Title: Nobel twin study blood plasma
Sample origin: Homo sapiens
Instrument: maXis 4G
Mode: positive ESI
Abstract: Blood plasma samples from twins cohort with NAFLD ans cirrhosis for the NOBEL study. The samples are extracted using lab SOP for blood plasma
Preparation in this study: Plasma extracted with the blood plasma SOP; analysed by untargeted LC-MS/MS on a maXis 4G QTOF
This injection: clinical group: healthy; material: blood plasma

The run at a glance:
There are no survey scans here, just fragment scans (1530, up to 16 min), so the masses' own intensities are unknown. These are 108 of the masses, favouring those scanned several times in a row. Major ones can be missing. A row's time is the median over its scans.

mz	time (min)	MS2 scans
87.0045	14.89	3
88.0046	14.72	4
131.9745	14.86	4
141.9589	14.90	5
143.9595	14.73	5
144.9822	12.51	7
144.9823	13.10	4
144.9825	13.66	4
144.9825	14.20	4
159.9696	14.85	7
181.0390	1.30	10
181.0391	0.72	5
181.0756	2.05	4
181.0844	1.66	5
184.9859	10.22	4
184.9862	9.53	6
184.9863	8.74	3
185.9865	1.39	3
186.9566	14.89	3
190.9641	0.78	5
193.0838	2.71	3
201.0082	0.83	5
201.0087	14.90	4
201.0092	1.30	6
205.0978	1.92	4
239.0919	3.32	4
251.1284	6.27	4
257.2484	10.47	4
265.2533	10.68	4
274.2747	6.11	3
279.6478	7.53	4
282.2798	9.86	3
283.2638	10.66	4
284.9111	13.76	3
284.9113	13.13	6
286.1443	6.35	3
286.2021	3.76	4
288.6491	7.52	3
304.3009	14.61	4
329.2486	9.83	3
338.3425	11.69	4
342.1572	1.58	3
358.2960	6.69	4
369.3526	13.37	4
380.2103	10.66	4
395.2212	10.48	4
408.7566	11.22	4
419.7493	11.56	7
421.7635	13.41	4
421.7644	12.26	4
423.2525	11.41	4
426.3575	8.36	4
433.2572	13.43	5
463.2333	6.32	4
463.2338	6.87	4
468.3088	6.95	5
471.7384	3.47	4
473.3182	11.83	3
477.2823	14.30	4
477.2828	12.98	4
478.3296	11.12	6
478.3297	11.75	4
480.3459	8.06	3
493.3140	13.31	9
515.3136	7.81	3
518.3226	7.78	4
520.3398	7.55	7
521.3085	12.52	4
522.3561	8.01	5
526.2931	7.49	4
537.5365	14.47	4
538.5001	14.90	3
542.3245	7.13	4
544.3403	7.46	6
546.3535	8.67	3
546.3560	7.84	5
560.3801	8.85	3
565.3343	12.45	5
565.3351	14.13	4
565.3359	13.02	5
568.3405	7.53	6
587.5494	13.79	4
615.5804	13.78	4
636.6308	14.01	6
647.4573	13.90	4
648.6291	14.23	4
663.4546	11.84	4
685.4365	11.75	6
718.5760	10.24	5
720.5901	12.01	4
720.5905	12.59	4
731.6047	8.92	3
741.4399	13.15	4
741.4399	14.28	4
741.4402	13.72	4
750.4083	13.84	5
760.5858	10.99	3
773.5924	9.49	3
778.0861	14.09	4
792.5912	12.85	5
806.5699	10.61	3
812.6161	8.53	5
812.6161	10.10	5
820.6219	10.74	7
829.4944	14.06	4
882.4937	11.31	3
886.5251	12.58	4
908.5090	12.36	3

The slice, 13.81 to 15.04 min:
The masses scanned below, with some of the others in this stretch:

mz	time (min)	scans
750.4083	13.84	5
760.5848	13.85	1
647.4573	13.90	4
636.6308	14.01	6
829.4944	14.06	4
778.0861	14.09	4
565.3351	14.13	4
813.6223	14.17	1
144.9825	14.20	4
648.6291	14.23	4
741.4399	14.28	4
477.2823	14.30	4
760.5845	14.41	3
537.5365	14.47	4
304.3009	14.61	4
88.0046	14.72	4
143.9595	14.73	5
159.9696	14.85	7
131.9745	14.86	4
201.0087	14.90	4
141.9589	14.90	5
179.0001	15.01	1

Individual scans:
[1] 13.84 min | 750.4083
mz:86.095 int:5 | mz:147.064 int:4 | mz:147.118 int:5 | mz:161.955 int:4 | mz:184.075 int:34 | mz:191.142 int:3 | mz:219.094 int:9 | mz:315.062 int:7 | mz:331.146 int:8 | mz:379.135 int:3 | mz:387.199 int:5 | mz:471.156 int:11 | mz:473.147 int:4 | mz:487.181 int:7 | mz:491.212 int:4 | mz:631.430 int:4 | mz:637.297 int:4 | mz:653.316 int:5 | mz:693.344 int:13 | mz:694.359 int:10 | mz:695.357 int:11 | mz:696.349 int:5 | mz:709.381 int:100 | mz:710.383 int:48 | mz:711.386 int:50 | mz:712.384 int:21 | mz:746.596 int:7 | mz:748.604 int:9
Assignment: Level 4: C42H50F2N9O2+.
Fragment ions:
709.381 = C40H47F2N8O2+ (C2H3N lost)
695.357 = C38H43F2N9O2+•
693.344 = C39H43F2N8O2+ (C3H7N lost)
653.316 = C36H39F2N8O2+ (C6H11N lost)
147.118 = C8H16FO+

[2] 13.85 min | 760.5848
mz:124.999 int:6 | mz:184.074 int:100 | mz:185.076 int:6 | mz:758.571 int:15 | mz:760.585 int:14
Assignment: [M+H]+ of PC 34:1, C42H82NO8P (rule-based lipid annotation). Sum composition; the individual chains are not resolved.
Fragment ions:
760.585 = C42H83NO8P+ precursor
184.074 = C5H15NO4P+

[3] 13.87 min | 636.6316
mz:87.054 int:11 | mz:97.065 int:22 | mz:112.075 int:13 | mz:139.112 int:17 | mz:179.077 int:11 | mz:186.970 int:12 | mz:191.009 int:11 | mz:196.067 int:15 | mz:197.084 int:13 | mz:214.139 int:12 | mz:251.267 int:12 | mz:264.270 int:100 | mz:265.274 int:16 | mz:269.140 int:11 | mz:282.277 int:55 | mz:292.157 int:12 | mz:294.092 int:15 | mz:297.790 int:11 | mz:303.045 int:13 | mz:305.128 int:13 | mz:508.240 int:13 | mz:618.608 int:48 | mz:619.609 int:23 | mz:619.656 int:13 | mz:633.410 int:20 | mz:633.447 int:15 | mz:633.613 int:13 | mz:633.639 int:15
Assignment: Lipid: Cer 18:1;O2/23:0 (C41H81NO3, [M+H]+).
Fragment ions:
264.270 = C18H34N+
139.112 = C9H15O+
112.075 = C6H10NO+
97.065 = C6H9O+

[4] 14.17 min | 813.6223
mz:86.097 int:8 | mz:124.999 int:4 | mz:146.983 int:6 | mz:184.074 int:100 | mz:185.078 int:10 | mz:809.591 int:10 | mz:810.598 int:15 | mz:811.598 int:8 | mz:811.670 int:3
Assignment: Likely the lipid PC 38:3 (C46H86NO8P, [M+H]+). What was isolated is the M+1 isotope of that ion. Confidence 0.81.

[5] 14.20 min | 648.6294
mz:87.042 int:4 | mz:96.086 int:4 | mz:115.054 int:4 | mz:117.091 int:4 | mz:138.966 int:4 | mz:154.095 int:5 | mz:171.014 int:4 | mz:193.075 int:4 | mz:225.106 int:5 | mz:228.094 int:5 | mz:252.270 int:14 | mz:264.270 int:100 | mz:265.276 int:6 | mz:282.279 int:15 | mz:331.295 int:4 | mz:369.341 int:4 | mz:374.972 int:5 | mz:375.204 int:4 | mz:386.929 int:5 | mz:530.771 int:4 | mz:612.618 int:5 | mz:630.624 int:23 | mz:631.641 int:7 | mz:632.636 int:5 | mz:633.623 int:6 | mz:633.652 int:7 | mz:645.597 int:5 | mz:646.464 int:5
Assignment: [M+H]+ of Cer 18:1;O2/24:1, C42H81NO3 (rule-based lipid annotation).
Fragment ions:
630.624 = C42H80NO2+ (H2O lost)
282.279 = C18H36NO+
264.270 = C18H34N+
252.270 = C17H34N+
117.091 = C6H13O2+
115.054 = C9H7+

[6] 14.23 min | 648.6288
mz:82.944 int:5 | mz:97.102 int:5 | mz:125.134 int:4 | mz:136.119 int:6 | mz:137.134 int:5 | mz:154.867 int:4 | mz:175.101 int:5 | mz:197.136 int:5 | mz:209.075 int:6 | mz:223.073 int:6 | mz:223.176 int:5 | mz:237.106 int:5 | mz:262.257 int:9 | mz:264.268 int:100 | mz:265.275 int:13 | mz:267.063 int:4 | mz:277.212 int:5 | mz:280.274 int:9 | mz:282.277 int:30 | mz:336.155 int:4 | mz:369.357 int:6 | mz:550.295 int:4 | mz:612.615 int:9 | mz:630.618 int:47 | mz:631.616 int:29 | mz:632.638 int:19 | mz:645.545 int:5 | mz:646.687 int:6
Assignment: Cer 18:1;O2/24:1, C42H81NO3, [M+H]+; ceramide by its class-specific fragments. Double-bond positions are not determined.
Fragment ions:
630.618 = C42H80NO2+ (H2O lost)
264.268 = C18H34N+
137.134 = C10H17+
125.134 = C9H17+
97.102 = C7H13+

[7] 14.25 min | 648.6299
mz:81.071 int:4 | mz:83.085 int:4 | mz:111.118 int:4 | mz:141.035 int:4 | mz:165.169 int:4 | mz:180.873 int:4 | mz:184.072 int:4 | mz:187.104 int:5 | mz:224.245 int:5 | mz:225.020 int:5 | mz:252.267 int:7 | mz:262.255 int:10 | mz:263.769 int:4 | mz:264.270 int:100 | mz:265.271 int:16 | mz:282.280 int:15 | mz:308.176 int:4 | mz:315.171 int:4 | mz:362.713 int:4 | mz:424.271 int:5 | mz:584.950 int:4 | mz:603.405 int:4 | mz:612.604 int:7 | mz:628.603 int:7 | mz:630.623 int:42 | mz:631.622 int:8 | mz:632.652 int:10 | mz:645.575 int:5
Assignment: Fragments are those of a ceramide. Mass fits Cer 18:1;O2/24:1, C42H81NO3, as [M+H]+.
Fragment ions:
630.623 = C42H80NO2+ (H2O lost)
282.280 = C18H36NO+
264.270 = C18H34N+
262.255 = C18H32N+
111.118 = C8H15+
83.085 = C6H11+

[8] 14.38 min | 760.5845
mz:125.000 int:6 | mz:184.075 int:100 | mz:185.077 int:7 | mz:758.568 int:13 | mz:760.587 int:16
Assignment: PC 34:1, C42H82NO8P, [M+H]+; phosphatidylcholine by its class-specific fragments.
Fragment ions:
760.587 = C42H83NO8P+ precursor
184.075 = C5H15NO4P+
125.000 = C2H6O4P+

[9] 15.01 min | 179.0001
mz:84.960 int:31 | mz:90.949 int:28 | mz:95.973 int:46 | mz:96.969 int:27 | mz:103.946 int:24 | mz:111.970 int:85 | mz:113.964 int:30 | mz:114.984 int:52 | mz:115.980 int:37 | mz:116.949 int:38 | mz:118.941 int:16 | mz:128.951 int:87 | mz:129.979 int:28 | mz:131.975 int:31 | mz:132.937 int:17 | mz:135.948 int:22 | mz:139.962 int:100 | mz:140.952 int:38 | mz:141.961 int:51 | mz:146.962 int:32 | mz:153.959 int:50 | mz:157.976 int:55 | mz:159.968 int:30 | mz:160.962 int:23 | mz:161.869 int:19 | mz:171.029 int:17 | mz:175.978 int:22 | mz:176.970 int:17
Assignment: Mass differences fit CH2O2 + H2O to 114.984.

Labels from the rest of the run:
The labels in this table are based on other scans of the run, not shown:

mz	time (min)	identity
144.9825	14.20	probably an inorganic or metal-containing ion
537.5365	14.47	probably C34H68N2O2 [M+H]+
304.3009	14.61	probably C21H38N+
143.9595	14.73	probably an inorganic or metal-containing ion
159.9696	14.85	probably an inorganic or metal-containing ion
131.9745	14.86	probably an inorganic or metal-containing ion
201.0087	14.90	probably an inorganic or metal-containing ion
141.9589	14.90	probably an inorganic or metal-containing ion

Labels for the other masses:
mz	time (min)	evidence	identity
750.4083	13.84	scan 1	C42H50F2N9O2+
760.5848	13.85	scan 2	PC 34:1, C42H82NO8P [M+H]+
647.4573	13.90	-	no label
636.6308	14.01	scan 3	Cer 18:1;O2/23:0, C41H81NO3 [M+H]+
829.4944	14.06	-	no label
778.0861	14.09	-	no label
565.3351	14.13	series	likely an ethoxylated polymer, one of a series with steps of C2H4O
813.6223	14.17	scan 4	perhaps an isotope peak of C46H87NO8P+
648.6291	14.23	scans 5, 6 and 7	Cer 18:1;O2/24:1, C42H81NO3 [M+H]+
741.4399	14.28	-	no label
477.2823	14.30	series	likely an ethoxylated polymer, one of a series with steps of C2H4O
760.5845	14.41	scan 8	PC 34:1, C42H82NO8P [M+H]+
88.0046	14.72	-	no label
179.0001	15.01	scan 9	no label